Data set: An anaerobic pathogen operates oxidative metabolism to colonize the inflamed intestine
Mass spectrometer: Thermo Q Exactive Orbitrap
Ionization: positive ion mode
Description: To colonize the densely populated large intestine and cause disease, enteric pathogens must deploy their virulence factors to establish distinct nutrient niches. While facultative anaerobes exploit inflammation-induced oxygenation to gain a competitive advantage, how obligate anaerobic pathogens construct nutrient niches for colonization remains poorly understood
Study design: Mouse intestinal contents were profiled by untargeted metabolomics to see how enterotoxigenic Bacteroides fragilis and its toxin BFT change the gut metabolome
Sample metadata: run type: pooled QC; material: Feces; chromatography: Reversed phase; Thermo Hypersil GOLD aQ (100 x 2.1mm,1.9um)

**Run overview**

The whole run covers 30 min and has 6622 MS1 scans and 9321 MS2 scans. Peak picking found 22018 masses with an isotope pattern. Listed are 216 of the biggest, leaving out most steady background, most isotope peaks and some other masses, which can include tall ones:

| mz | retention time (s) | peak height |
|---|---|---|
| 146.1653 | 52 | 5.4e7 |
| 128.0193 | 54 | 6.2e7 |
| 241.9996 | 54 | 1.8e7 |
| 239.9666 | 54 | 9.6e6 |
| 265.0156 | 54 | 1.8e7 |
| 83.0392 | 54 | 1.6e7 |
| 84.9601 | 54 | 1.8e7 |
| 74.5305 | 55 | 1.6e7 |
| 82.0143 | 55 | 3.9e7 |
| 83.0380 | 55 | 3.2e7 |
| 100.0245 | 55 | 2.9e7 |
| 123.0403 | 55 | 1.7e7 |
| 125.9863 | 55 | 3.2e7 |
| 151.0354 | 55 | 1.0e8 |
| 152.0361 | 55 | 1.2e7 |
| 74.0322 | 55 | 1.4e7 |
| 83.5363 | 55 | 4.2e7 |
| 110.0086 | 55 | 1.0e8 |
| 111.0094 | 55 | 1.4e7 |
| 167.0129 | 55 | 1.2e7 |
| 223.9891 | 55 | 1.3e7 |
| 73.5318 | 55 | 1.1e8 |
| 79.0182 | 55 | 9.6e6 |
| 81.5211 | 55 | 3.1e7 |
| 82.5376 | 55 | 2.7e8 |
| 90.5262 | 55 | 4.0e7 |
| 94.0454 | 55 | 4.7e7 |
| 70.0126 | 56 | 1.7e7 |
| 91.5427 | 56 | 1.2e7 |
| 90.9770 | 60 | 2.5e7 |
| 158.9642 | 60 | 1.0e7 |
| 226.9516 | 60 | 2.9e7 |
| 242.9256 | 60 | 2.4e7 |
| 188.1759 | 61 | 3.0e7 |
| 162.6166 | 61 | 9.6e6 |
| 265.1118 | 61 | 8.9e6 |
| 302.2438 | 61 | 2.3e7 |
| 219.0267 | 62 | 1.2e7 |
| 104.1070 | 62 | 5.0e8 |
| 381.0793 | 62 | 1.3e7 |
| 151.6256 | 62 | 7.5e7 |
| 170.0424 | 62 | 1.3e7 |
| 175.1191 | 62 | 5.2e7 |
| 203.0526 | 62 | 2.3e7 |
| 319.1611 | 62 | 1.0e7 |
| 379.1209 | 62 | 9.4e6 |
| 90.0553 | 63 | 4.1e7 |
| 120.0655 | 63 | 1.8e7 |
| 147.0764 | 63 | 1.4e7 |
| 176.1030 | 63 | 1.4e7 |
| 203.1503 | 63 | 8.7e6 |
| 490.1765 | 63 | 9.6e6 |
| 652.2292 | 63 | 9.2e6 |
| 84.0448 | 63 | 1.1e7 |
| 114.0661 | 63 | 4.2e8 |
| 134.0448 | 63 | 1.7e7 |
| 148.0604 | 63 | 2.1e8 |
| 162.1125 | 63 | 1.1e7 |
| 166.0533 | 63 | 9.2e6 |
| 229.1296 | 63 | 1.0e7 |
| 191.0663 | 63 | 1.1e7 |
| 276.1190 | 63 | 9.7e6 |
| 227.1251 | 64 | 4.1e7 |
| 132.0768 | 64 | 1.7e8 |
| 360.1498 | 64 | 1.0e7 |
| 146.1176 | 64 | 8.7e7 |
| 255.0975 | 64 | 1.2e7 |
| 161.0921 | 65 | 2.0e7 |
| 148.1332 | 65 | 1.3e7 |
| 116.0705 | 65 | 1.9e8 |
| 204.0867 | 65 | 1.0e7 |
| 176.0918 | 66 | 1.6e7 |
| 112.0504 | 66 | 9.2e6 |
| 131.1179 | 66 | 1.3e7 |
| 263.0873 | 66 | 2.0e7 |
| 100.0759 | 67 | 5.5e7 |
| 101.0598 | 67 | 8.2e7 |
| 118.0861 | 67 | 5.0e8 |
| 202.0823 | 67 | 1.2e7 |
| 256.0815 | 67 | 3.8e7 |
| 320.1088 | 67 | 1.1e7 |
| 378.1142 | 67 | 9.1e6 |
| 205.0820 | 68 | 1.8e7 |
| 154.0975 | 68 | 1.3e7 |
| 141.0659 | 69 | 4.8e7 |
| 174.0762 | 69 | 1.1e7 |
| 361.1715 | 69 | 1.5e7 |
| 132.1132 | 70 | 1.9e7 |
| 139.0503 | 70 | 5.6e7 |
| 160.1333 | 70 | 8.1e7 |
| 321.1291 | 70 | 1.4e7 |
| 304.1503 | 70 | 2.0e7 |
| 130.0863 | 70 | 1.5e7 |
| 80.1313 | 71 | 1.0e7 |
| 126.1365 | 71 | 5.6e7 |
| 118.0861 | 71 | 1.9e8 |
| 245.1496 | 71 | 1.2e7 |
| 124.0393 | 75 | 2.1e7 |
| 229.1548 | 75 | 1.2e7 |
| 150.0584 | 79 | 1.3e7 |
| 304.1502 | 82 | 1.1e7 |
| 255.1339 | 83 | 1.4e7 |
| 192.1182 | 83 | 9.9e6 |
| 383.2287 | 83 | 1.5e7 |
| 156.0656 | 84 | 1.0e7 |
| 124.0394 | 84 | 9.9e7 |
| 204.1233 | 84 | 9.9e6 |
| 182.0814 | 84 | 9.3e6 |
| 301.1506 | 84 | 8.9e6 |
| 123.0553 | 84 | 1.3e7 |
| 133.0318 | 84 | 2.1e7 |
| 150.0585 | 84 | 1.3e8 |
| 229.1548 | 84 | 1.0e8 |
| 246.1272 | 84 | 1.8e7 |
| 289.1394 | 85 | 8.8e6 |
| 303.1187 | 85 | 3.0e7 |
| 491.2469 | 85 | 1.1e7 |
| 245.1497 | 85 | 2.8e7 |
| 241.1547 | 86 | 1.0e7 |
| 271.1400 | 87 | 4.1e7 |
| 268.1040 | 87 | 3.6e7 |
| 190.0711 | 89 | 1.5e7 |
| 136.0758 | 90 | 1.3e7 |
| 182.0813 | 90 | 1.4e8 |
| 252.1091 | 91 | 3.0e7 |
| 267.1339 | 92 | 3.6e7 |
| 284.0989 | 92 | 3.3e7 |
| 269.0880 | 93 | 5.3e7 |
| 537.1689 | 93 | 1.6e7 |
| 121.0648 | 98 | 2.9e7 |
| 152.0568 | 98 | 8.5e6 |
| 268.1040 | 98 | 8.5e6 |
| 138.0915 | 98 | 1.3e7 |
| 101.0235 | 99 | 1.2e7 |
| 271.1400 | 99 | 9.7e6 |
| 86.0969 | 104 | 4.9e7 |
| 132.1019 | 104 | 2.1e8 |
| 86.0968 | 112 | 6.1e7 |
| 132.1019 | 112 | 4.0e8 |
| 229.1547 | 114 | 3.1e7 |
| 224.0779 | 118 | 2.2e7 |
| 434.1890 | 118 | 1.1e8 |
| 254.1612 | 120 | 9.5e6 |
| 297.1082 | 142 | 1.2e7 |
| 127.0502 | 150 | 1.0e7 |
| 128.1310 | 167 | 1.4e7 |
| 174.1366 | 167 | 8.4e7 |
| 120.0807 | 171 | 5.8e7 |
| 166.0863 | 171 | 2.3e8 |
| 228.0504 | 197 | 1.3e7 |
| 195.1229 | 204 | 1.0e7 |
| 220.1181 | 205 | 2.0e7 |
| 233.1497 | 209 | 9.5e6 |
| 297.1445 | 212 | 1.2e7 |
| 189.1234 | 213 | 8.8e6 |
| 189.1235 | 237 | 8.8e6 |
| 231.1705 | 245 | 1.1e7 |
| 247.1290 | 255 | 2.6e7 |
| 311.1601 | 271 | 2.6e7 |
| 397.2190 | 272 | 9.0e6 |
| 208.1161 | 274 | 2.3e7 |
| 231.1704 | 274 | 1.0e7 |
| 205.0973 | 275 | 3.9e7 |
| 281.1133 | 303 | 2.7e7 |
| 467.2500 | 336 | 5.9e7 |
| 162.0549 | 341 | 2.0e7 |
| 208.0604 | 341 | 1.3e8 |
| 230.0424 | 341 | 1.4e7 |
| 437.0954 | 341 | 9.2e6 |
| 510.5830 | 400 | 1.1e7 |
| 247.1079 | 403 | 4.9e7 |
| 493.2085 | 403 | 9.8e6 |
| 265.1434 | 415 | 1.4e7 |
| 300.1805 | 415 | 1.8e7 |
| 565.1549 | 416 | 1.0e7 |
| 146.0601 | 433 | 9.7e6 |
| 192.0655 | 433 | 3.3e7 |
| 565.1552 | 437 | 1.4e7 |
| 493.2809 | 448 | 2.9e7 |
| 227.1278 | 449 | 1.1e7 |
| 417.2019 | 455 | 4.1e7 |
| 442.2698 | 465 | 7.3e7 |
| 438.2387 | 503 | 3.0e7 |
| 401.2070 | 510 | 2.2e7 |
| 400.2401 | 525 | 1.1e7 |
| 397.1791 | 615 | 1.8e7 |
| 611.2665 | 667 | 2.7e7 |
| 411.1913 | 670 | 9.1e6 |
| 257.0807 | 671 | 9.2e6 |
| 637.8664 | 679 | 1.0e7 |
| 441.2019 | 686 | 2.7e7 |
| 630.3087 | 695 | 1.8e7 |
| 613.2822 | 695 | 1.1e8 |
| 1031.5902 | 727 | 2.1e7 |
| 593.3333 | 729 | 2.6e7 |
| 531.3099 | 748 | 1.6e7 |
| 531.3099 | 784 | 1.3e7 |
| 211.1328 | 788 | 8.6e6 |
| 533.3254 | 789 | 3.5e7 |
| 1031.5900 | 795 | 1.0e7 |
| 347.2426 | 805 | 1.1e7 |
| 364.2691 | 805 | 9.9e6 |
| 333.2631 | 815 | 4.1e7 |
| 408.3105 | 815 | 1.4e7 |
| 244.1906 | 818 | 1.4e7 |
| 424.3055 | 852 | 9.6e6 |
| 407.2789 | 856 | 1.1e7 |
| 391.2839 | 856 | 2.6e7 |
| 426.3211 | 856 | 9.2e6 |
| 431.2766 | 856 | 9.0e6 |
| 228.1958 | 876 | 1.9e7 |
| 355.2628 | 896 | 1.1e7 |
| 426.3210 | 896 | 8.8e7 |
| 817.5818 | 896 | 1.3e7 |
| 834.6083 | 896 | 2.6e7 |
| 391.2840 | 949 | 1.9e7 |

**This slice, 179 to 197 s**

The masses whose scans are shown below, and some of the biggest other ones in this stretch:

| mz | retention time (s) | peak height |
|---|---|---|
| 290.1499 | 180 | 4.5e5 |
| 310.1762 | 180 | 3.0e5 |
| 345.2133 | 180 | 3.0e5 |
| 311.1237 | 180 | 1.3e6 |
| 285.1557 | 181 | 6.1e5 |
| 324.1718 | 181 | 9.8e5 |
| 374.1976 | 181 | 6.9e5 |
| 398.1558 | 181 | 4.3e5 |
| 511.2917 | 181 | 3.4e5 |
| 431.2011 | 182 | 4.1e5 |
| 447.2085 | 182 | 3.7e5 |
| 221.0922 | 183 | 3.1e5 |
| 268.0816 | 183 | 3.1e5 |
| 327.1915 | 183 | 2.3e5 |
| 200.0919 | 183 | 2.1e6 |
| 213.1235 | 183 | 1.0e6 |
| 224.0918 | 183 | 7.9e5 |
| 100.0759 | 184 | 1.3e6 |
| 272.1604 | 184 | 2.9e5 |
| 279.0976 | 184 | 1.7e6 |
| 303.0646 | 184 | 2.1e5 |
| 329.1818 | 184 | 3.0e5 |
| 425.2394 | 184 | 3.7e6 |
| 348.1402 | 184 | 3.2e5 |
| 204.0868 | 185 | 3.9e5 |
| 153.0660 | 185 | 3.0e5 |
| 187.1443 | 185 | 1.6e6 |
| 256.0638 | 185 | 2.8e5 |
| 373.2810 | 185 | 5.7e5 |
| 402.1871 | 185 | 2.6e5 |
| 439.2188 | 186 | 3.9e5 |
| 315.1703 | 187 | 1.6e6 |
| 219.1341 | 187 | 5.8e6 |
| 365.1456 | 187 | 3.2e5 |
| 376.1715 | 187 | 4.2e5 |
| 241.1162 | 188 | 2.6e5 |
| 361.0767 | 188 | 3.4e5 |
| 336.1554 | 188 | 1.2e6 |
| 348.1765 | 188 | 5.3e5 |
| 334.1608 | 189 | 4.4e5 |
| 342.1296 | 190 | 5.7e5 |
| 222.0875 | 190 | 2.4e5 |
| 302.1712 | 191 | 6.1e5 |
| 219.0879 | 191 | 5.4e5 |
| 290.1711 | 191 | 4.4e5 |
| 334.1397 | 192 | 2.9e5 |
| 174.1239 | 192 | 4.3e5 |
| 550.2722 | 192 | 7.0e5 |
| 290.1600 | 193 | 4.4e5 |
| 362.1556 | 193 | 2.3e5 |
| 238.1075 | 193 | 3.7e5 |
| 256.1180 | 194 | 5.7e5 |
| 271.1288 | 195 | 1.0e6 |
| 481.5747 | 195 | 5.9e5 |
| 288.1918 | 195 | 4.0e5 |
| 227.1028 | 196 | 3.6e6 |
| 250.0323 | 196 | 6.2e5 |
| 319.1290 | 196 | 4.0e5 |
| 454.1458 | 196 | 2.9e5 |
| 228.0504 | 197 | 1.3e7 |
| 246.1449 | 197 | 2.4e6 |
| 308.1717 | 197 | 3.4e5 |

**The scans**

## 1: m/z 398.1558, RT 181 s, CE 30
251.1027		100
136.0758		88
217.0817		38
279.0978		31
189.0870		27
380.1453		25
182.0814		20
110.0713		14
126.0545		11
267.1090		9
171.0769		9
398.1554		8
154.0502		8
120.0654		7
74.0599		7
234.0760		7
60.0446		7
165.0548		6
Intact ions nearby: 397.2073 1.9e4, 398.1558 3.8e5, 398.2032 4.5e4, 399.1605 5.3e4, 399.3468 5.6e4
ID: [M+H]+ of C17H23N3O8; a weak lead is Asp-Tyr-Thr, CC(O)C(NC(=O)C(Cc1ccc(O)cc1)NC(=O)C(N)CC(=O)O)C(=O)O or something close to it. (p = 0.52). Class: Polypeptides.
Fragment ions: 60.0446 = C2H6NO+; 74.0599 = C3H8NO+; 110.0713 = C5H8N3+; 120.0654 = C4H10NO3+; 126.0545 = C6H8NO2+; 136.0758 = C8H10NO+; 154.0502 = C7H8NO3+; 165.0548 = C9H9O3+; 171.0769 = C7H11N2O3+; 182.0814 = C9H12NO3+; 189.0870 = C7H13N2O4+; 217.0817 = C8H13N2O5+; 234.0760 = C12H12NO4+; 251.1027 = C12H15N2O4+; 279.0978 = C13H15N2O5+; 380.1453 = C17H22N3O7+ (H2O lost); 398.1554 = C17H24N3O8+ (precursor)

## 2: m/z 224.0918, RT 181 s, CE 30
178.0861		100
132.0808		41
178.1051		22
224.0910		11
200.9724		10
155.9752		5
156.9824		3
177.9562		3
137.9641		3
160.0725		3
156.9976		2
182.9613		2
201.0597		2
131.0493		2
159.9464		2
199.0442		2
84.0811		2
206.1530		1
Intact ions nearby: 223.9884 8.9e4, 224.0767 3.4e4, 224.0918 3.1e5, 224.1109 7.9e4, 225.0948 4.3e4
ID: Tentative composition C11H14NO4+. The call may need more than this one scan. (p = 0.80).
Fragment ions: 132.0808 = C9H10N+ (C2H4O4 lost); 178.0861 = C10H12NO2+ (CH2O2 lost); 224.0910 = C11H14NO4+ (precursor)
Ranked candidates for C11H13NO4 [M+H]+: 2-(carboxymethylamino)-3-phenylpropanoic acid, O=C(O)CNC(Cc1ccccc1)C(=O)O, p=0.38; something else, p=0.62

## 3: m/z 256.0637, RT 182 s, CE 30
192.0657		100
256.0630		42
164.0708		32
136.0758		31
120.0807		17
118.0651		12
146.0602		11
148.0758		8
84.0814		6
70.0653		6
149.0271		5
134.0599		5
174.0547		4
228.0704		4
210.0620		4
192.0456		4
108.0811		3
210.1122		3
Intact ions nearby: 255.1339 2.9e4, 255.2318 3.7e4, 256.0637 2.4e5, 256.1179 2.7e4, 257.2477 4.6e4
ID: Tentative composition C11H14NO4S+. The call may need more than this one scan. (p = 0.68).
Fragment ions: 70.0653 = C4H8N+; 84.0814 = C5H10N+; 118.0651 = C8H8N+; 120.0807 = C8H10N+; 134.0599 = C8H8NO+; 136.0758 = C8H10NO+; 146.0602 = C9H8NO+; 148.0758 = C9H10NO+; 149.0271 = C5H9O3S+; 164.0708 = C9H10NO2+ (C2H4O2S lost); 174.0547 = C10H8NO2+; 192.0657 = C10H10NO3+ (CH4OS lost); 256.0630 = C11H14NO4S+ (precursor)

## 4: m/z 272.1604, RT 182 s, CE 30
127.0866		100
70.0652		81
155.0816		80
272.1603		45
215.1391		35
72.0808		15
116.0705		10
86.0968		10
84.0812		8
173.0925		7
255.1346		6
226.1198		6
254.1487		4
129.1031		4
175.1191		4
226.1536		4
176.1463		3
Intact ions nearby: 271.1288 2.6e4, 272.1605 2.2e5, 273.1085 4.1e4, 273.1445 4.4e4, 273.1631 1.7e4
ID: [M+H]+ of C12H21N3O4; a weak lead is Gly-Pro-Val, CC(C)C(NC(=O)C1CCCN1C(=O)CN)C(=O)O or something close to it. (p = 0.68).
Fragment ions: 70.0652 = C4H8N+; 72.0808 = C4H10N+; 84.0812 = C5H10N+; 86.0968 = C5H12N+; 116.0705 = C5H10NO2+; 127.0866 = C6H11N2O+; 129.1031 = C6H13N2O+; 155.0816 = C7H11N2O2+; 173.0925 = C7H13N2O3+ (C5H9NO lost); 215.1391 = C10H19N2O3+ (C2H3NO lost); 255.1346 = C12H19N2O4+ (NH3 lost); 272.1603 = C12H22N3O4+ (precursor)

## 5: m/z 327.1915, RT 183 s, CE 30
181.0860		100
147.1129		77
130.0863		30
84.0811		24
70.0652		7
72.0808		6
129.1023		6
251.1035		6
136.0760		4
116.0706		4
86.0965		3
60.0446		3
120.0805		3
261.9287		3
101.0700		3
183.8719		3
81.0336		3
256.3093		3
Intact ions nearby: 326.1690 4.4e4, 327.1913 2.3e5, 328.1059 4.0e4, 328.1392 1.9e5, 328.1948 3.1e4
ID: C16H27N2O5+; most likely C16H26N2O5 as [M+H]+. No structure assigned. (p = 0.75).
Fragment ions: 70.0652 = C4H8N+; 72.0808 = C4H10N+; 84.0811 = C5H10N+; 116.0706 = C5H10NO2+; 129.1023 = C6H13N2O+; 130.0863 = C6H12NO2+; 136.0760 = C8H10NO+; 147.1129 = C6H15N2O2+; 181.0860 = C10H13O3+

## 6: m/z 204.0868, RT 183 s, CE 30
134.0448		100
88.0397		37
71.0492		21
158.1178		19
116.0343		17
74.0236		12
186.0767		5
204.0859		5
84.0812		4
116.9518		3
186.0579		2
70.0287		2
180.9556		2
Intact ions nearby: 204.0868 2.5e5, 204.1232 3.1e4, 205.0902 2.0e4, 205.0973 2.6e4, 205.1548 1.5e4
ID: [M+H]+ of C8H13NO5, probably 2-(butanoylamino)butanedioic acid, CCCC(=O)NC(CC(=O)O)C(=O)O. (p = 0.75).
Fragment ions: 71.0492 = C4H7O+ from *C(=O)CCC; 74.0236 = C2H4NO2+; 88.0397 = C3H6NO2+; 116.0343 = C4H6NO3+ (C4H8O2 lost); 134.0448 = C4H8NO4+ from *NC(CC(=O)O)C(=O)O; 186.0767 = C8H12NO4+ (H2O lost); 204.0859 = C8H14NO5+ (precursor)
Ranked candidates for C8H13NO5 [M+H]+: 2-(butanoylamino)butanedioic acid, CCCC(=O)NC(CC(=O)O)C(=O)O, p=0.75; something else, p=0.25

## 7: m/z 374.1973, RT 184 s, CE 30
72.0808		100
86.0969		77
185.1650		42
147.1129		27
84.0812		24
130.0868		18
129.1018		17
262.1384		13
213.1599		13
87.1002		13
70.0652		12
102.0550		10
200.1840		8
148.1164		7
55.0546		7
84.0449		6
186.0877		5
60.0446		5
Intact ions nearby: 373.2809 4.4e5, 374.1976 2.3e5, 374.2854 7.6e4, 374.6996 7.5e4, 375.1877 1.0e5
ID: By mass alone: 147.1129 C6H15N2O2+, 130.0868 C6H12NO2+, 102.0550 C4H8NO2+, 86.0969 C5H12N+, 84.0812 C5H10N+, 84.0449 C4H6NO+, 72.0808 C4H10N+, 70.0652 C4H8N+, 55.0546 C4H7+.

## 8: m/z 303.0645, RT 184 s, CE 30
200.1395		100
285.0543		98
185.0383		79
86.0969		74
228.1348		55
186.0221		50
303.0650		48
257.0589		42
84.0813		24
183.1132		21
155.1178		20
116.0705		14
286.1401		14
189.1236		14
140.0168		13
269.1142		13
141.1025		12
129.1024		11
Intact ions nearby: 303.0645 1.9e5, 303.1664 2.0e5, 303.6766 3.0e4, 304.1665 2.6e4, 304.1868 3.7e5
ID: C11H15N2O6S+; most likely C11H14N2O6S as [M+H]+. No structure assigned. (p = 0.78) The spectrum may be mixed.
Fragment ions: 84.0813 = C5H10N+; 86.0969 = C5H12N+; 116.0705 = C5H10NO2+; 140.0168 = C6H6NOS+; 141.1025 = C7H13N2O+; 155.1178 = C8H15N2O+; 183.1132 = C9H15N2O2+; 185.0383 = C7H9N2O2S+; 186.0221 = C7H8NO3S+; 257.0589 = C10H13N2O4S+ (CH2O2 lost); 285.0543 = C11H13N2O5S+ (H2O lost); 303.0650 = C11H15N2O6S+ (precursor)

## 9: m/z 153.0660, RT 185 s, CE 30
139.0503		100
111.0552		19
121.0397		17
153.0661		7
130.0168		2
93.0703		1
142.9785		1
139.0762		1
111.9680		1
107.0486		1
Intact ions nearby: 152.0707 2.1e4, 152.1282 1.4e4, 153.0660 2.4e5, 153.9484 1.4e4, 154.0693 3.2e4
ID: Tentatively methyl 5-aminopyridine-2-carboxylate, COC(=O)c1ccc(N)cn1 (C7H8N2O2, [M+H]+). (p = 0.56). Class: Pyridines and derivatives.
Fragment ions: 111.0552 = C5H7N2O+ (C2H2O lost); 121.0397 = C6H5N2O+ (CH4O lost); 139.0503 = C6H7N2O2+ (CH2 lost); 153.0661 = C7H9N2O2+ (precursor)
Ranked candidates for C7H8N2O2 [M+H]+: methyl 5-aminopyridine-2-carboxylate, COC(=O)c1ccc(N)cn1, p=0.56; something else, p=0.44

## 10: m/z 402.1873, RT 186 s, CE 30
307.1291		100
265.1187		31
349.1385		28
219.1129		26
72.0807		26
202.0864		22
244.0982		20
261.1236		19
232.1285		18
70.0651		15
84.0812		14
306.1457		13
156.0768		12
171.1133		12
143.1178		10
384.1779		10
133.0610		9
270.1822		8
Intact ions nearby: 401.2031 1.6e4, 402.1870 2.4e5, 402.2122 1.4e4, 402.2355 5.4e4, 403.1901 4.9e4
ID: Tentative composition C17H28N3O8+. (p = 0.78).
Fragment ions: 70.0651 = C4H8N+; 72.0807 = C4H10N+; 84.0812 = C5H10N+; 133.0610 = C4H9N2O3+; 143.1178 = C7H15N2O+; 156.0768 = C6H10N3O2+; 171.1133 = C8H15N2O2+; 202.0864 = C12H12NO2+; 219.1129 = C12H15N2O2+; 232.1285 = C9H18N3O4+; 261.1236 = C14H17N2O3+; 265.1187 = C13H17N2O4+; 270.1822 = C13H24N3O3+; 306.1457 = C15H20N3O4+; 307.1291 = C15H19N2O5+; 349.1385 = C17H21N2O6+ (2 H2O + NH3 lost); 384.1779 = C17H26N3O7+ (H2O lost)

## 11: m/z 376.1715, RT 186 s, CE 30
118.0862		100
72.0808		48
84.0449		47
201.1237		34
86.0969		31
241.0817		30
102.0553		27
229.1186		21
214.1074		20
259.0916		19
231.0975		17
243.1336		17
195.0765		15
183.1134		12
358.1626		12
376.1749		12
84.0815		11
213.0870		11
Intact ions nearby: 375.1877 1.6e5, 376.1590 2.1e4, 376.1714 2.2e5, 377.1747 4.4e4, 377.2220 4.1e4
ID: [M+H]+ of C15H25N3O8; a weak lead is Glu-Glu-Val, CC(C)C(NC(=O)C(CCC(=O)O)NC(=O)C(N)CCC(=O)O)C(=O)O or something close to it. (p = 0.56).
Fragment ions: 72.0808 = C4H10N+; 84.0449 = C4H6NO+; 84.0815 = C5H10N+; 86.0969 = C5H12N+; 102.0553 = C4H8NO2+; 118.0862 = C5H12NO2+; 183.1134 = C9H15N2O2+; 195.0765 = C9H11N2O3+; 201.1237 = C9H17N2O3+; 213.0870 = C9H13N2O4+; 214.1074 = C10H16NO4+; 229.1186 = C10H17N2O4+; 231.0975 = C9H15N2O5+; 241.0817 = C10H13N2O5+; 243.1336 = C11H19N2O4+; 376.1749 = C15H26N3O8+ (precursor)

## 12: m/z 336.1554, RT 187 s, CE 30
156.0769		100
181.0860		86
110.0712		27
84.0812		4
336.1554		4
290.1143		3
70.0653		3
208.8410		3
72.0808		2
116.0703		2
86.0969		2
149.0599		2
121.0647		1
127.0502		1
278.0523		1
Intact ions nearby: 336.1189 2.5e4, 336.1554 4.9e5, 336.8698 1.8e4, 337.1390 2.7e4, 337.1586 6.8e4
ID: Ion formula C16H22N3O5+; adduct and structure open. (p = 0.99).
Fragment ions: 84.0812 = C5H10N+; 110.0712 = C5H8N3+; 156.0769 = C6H10N3O2+; 181.0860 = C10H13O3+; 336.1554 = C16H22N3O5+ (precursor)

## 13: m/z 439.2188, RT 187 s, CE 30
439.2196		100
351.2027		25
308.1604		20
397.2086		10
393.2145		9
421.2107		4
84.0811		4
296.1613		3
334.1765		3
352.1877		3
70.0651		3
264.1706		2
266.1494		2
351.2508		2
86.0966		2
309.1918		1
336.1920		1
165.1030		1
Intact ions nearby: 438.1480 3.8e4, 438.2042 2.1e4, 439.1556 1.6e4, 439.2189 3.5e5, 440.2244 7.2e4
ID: C20H31N4O7+; most likely C20H30N4O7 as [M+H]+. No structure assigned. (p = 0.75).
Fragment ions: 70.0651 = C4H8N+; 84.0811 = C5H10N+; 86.0966 = C5H12N+; 165.1030 = C9H13N2O+; 264.1706 = C14H22N3O2+; 266.1494 = C13H20N3O3+; 296.1613 = C14H22N3O4+; 308.1604 = C15H22N3O4+; 334.1765 = C17H24N3O4+; 336.1920 = C17H26N3O4+; 351.2027 = C17H27N4O4+ (C3H4O3 lost); 352.1877 = C17H26N3O5+ (C3H5NO2 lost); 393.2145 = C19H29N4O5+ (CH2O2 lost); 397.2086 = C18H29N4O6+ (C2H2O lost); 439.2196 = C20H31N4O7+ (precursor)

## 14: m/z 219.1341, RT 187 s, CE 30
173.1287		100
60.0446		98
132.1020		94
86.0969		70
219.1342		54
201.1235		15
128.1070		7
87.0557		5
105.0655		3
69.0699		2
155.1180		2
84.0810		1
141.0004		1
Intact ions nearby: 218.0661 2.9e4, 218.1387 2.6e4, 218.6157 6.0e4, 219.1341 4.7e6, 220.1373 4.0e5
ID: [M+H]+, C9H18N2O4, CC(C)CC(NC(=O)C(N)CO)C(=O)O, Serylleucine [level 2] No standard was run, so an isomer is possible.
Fragment ions: 60.0446 = C2H6NO+; 69.0699 = C5H9+; 84.0810 = C5H10N+; 86.0969 = C5H12N+; 87.0557 = C3H7N2O+; 105.0655 = C3H9N2O2+; 128.1070 = C7H14NO+ (C2H5NO3 lost); 132.1020 = C6H14NO2+ (C3H5NO2 lost); 155.1180 = C8H15N2O+ (CH2O2 + H2O lost); 173.1287 = C8H17N2O2+ (CH2O2 lost); 201.1235 = C9H17N2O3+ (H2O lost); 219.1342 = C9H19N2O4+ (precursor)

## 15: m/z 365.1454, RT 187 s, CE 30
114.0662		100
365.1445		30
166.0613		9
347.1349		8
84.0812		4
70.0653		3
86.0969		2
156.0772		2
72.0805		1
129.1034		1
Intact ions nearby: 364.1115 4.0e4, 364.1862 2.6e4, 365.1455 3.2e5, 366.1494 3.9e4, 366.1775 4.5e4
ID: Tentative composition C16H21N4O6+. (p = 0.77).
Fragment ions: 114.0662 = C4H8N3O+; 166.0613 = C7H8N3O2+; 347.1349 = C16H19N4O5+ (H2O lost); 365.1445 = C16H21N4O6+ (precursor)

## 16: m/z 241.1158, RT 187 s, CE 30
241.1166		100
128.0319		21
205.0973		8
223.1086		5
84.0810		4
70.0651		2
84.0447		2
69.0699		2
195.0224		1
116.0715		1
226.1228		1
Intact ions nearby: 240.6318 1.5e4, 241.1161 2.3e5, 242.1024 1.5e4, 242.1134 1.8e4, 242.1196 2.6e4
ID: Appears at about the same time as scan 14, and the two masses fit one molecule, C9H18N2O4, as [M+H]+ there and [M+Na]+ here. So this ion is probably C9H18N2NaO4+.
Fragment ions: 69.0699 = C5H9+; 70.0651 = C4H8N+; 84.0447 = C4H6NO+; 84.0810 = C5H10N+; 116.0715 = C5H10NO2+; 128.0319 = C3H7NNaO3+; 241.1166 = C9H18N2NaO4+ (precursor)

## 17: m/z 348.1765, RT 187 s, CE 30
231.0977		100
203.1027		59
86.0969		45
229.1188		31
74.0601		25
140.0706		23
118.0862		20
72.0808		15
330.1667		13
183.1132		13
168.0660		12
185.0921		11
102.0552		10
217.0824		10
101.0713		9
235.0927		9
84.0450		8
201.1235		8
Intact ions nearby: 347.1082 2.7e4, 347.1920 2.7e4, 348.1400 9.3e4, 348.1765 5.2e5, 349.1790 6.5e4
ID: C14H26N3O7+; most likely C14H25N3O7 as [M+H]+. No structure assigned. (p = 0.95).
Fragment ions: 72.0808 = C4H10N+; 74.0601 = C3H8NO+; 84.0450 = C4H6NO+; 86.0969 = C5H12N+; 101.0713 = C4H9N2O+; 102.0552 = C4H8NO2+; 118.0862 = C5H12NO2+; 140.0706 = C7H10NO2+; 168.0660 = C8H10NO3+; 183.1132 = C9H15N2O2+; 185.0921 = C8H13N2O3+; 201.1235 = C9H17N2O3+; 203.1027 = C8H15N2O4+; 217.0824 = C8H13N2O5+; 229.1188 = C10H17N2O4+; 231.0977 = C9H15N2O5+; 235.0927 = C8H15N2O6+; 330.1667 = C14H24N3O6+ (H2O lost)

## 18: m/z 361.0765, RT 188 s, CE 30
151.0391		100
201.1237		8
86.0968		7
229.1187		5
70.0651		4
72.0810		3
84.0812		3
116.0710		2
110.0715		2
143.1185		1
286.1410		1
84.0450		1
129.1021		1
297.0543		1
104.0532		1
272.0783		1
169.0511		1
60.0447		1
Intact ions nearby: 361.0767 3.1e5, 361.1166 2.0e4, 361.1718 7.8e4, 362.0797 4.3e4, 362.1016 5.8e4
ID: Tentative composition C14H17O11+. (p = 0.57).
Fragment ions: 151.0391 = C8H7O3+

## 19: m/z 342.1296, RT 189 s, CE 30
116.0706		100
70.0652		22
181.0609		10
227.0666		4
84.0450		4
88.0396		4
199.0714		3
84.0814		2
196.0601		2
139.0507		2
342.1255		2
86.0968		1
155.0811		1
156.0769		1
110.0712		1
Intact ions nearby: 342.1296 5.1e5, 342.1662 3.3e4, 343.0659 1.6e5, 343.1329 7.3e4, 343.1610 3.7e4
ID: C14H20N3O7+; most likely C14H19N3O7 as [M+H]+. No structure assigned. (p = 0.91).
Fragment ions: 70.0652 = C4H8N+; 84.0450 = C4H6NO+; 116.0706 = C5H10NO2+; 181.0609 = C8H9N2O3+; 227.0666 = C9H11N2O5+
Ranked candidates: O=C(O)CC(NC(=O)C1CCC(=O)N1)C(=O)N1CCCC1C(=O)O as [M+H]+ (in silico), p=0.21; Glu-Asp-Pro, NC(CCC(=O)O)C(=O)NC(CC(=O)O)C(=O)N1CCCC1C(=O)O as [M+H-H2O]+, p=0.03; something else, p=0.76

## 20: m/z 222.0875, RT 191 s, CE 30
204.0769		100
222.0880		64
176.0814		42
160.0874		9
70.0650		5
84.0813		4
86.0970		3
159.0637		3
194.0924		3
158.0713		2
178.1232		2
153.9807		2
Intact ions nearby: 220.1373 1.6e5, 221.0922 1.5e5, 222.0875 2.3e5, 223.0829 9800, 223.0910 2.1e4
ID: Ion formula C10H12N3O3+; adduct and structure open. (p = 0.99).
Fragment ions: 70.0650 = C4H8N+; 160.0874 = C9H10N3+ (CH2O3 lost); 176.0814 = C9H10N3O+ (CH2O2 lost); 204.0769 = C10H10N3O2+ (H2O lost); 222.0880 = C10H12N3O3+ (precursor)

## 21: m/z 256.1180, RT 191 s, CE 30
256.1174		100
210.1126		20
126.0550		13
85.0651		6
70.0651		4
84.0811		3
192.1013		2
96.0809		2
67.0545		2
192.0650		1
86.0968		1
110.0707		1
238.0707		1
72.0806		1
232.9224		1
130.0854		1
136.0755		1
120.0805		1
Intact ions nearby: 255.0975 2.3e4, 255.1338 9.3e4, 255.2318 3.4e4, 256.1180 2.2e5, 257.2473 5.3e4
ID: C12H18NO5+; most likely C12H17NO5 as [M+H]+. No structure assigned. (p = 0.88).
Fragment ions: 67.0545 = C5H7+; 70.0651 = C4H8N+; 72.0806 = C4H10N+; 84.0811 = C5H10N+; 85.0651 = C5H9O+; 86.0968 = C5H12N+; 96.0809 = C6H10N+; 126.0550 = C6H8NO2+; 130.0854 = C6H12NO2+; 136.0755 = C8H10NO+; 192.0650 = C10H10NO3+; 192.1013 = C11H14NO2+ (CH2O2 + H2O lost); 210.1126 = C11H16NO3+ (CH2O2 lost); 256.1174 = C12H18NO5+ (precursor)

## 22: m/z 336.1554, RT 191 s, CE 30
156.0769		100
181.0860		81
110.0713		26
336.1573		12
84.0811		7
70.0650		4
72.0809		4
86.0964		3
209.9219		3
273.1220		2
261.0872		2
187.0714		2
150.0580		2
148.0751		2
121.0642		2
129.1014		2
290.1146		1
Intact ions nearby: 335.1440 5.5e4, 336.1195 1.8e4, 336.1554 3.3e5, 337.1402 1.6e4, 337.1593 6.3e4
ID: C16H22N3O5+; most likely C16H21N3O5 as [M+H]+. No structure assigned. (p = 0.99). Class: Carboxylic acids and derivatives.
Fragment ions: 70.0650 = C4H8N+; 84.0811 = C5H10N+; 110.0713 = C5H8N3+; 156.0769 = C6H10N3O2+; 181.0860 = C10H13O3+; 336.1573 = C16H22N3O5+ (precursor)
Ranked candidates for C16H21N3O5 [M+H]+: COc1cc(C(C)NC(Cc2cnc[nH]2)C(=O)O)cc(OC)c1O (in silico), p=0.15; something else, p=0.85

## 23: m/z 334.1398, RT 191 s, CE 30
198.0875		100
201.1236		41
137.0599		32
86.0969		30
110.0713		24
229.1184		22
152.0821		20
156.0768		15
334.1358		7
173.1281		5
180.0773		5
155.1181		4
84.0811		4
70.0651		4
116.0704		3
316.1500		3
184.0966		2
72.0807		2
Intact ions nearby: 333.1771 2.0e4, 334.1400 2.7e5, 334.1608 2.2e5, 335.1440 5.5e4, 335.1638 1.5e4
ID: C16H20N3O5+; most likely C16H19N3O5 as [M+H]+. No structure assigned. (p = 0.93).
Fragment ions: 86.0969 = C5H12N+; 110.0713 = C5H8N3+; 137.0599 = C8H9O2+; 152.0821 = C7H10N3O+; 156.0768 = C6H10N3O2+; 180.0773 = C8H10N3O2+; 198.0875 = C8H12N3O3+; 229.1184 = C10H17N2O4+

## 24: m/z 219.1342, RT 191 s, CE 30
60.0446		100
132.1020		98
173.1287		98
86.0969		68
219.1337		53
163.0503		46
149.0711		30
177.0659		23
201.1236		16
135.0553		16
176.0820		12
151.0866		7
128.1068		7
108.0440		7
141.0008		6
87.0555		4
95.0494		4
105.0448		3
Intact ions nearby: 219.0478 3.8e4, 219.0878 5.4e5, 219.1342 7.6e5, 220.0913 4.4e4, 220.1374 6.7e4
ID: [M+H]+ of C9H18N2O4. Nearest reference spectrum Serylleucine, CC(C)CC(NC(=O)C(N)CO)C(=O)O; the fit is partial, so an isomer is as likely.
Fragment ions: 60.0446 = C2H6NO+; 86.0969 = C5H12N+; 87.0555 = C3H7N2O+; 128.1068 = C7H14NO+ (C2H5NO3 lost); 132.1020 = C6H14NO2+ (C3H5NO2 lost); 173.1287 = C8H17N2O2+ (CH2O2 lost); 201.1236 = C9H17N2O3+ (H2O lost); 219.1337 = C9H19N2O4+ (precursor)

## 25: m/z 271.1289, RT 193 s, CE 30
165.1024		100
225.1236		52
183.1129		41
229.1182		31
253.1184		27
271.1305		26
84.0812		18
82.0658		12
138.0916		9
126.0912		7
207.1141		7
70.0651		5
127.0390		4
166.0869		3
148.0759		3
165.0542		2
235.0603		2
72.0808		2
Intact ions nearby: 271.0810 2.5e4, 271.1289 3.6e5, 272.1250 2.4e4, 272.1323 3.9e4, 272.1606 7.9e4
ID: C12H19N2O5+; most likely C12H18N2O5 as [M+H]+. No structure assigned. (p = 0.86).
Fragment ions: 70.0651 = C4H8N+; 82.0658 = C5H8N+; 84.0812 = C5H10N+; 126.0912 = C7H12NO+; 127.0390 = C6H7O3+; 138.0916 = C8H12NO+; 165.1024 = C9H13N2O+; 183.1129 = C9H15N2O2+ (C3H4O3 lost); 225.1236 = C11H17N2O3+ (CH2O2 lost); 229.1182 = C10H17N2O4+ (C2H2O lost); 253.1184 = C12H17N2O4+ (H2O lost); 271.1305 = C12H19N2O5+ (precursor)

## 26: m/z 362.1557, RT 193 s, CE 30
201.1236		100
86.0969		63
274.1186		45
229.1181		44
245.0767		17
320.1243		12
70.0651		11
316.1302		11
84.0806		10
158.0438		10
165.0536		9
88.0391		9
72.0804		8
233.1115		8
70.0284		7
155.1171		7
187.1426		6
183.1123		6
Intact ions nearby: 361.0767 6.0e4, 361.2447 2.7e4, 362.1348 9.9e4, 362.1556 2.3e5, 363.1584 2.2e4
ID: C14H24N3O8+; most likely C14H23N3O8 as [M+H]+. No structure assigned. (p = 1.00).
Fragment ions: 70.0284 = C3H4NO+; 70.0651 = C4H8N+; 72.0804 = C4H10N+; 84.0806 = C5H10N+; 86.0969 = C5H12N+; 88.0391 = C3H6NO2+; 155.1171 = C8H15N2O+; 183.1123 = C9H15N2O2+; 201.1236 = C9H17N2O3+; 229.1181 = C10H17N2O4+; 245.0767 = C9H13N2O6+

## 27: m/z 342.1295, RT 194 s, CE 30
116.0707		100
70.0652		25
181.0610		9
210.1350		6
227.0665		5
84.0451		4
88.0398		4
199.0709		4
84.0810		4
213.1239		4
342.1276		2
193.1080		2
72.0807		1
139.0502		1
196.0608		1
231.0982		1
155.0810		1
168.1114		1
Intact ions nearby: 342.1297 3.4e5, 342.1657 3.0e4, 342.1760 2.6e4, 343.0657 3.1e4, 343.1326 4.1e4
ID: C14H20N3O7+; most likely C14H19N3O7 as [M+H]+. No structure assigned. (p = 0.90).
Fragment ions: 70.0652 = C4H8N+; 84.0451 = C4H6NO+; 88.0398 = C3H6NO2+; 116.0707 = C5H10NO2+; 181.0610 = C8H9N2O3+; 227.0665 = C9H11N2O5+; 342.1276 = C14H20N3O7+ (precursor)
Ranked candidates: O=C(O)CC(NC(=O)C1CCC(=O)N1)C(=O)N1CCCC1C(=O)O as [M+H]+ (in silico), p=0.21; Glu-Asp-Pro, NC(CCC(=O)O)C(=O)NC(CC(=O)O)C(=O)N1CCCC1C(=O)O as [M+H-H2O]+, p=0.03; something else, p=0.76

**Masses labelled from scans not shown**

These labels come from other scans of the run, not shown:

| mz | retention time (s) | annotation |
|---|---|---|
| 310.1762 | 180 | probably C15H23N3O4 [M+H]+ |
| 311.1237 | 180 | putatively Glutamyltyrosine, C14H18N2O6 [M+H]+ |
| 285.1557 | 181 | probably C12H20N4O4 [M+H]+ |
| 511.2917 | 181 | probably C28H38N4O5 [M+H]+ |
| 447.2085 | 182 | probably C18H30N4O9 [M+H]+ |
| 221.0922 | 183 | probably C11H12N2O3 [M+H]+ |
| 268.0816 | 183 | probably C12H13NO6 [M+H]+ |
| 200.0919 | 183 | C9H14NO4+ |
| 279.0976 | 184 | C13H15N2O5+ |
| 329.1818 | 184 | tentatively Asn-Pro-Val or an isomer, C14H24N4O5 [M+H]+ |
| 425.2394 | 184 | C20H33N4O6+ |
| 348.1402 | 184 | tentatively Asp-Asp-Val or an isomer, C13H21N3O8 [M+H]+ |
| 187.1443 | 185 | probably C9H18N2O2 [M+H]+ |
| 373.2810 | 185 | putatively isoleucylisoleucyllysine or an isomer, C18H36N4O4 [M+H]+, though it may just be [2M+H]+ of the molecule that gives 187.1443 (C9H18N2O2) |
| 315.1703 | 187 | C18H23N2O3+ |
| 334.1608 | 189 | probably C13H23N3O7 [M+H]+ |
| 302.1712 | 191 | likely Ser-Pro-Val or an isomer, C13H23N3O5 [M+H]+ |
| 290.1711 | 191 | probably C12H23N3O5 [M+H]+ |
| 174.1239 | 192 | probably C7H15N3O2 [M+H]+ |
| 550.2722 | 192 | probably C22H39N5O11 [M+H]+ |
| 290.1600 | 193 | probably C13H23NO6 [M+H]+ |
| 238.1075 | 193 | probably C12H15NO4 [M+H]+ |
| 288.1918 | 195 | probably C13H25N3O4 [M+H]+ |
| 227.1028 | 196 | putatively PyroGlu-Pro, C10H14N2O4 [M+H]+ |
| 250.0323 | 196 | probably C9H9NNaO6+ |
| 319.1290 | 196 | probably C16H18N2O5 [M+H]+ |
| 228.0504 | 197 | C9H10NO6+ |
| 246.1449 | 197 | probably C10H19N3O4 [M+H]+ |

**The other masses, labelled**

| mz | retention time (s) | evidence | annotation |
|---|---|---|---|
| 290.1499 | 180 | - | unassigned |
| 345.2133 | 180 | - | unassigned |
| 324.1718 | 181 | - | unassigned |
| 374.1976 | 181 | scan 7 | unassigned |
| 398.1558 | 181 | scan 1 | tentatively Asp-Tyr-Thr or an isomer, C17H23N3O8 [M+H]+ |
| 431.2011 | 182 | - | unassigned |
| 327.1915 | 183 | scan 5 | probably C16H26N2O5 [M+H]+ |
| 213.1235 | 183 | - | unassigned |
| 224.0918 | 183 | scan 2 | tentatively C11H14NO4+ |
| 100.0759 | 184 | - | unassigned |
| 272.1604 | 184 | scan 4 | tentatively Gly-Pro-Val or an isomer, C12H21N3O4 [M+H]+ |
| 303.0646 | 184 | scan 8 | probably C11H14N2O6S [M+H]+ (the spectrum may be mixed) |
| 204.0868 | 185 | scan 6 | likely 2-(butanoylamino)butanedioic acid, C8H13NO5 [M+H]+ |
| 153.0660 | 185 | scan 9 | tentatively methyl 5-aminopyridine-2-carboxylate, C7H8N2O2 [M+H]+ |
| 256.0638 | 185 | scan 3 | tentatively C11H14NO4S+ |
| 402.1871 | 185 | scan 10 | tentatively C17H28N3O8+ |
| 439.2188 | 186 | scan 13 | probably C20H30N4O7 [M+H]+ |
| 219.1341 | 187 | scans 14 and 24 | putatively Serylleucine or an isomer, C9H18N2O4 [M+H]+ |
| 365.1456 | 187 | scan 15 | tentatively C16H21N4O6+ |
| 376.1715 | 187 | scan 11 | tentatively Glu-Glu-Val or an isomer, C15H25N3O8 [M+H]+ |
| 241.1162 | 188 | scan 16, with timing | probably [M+Na]+ of the molecule that gives 219.1341 (putatively Serylleucine or an isomer) |
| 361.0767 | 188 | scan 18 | tentatively C14H17O11+ |
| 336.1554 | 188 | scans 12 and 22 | probably C16H21N3O5 [M+H]+ |
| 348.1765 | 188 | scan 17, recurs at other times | probably C14H25N3O7 [M+H]+ (perhaps background, or a peak's tail) |
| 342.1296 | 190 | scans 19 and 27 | probably C14H19N3O7 [M+H]+ |
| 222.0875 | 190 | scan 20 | C10H12N3O3+ |
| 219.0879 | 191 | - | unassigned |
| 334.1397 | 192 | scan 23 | probably C16H19N3O5 [M+H]+ |
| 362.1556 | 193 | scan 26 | probably C14H23N3O8 [M+H]+ |
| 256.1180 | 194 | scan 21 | probably C12H17NO5 [M+H]+ |
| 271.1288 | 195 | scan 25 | probably C12H18N2O5 [M+H]+ |
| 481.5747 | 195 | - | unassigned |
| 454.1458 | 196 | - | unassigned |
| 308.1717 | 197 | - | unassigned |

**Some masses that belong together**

- At 187 s, 2 masses probably come from one molecule, putatively Serylleucine or an isomer (C9H18N2O4): 219.1341 [M+H]+ and 241.1162 [M+Na]+.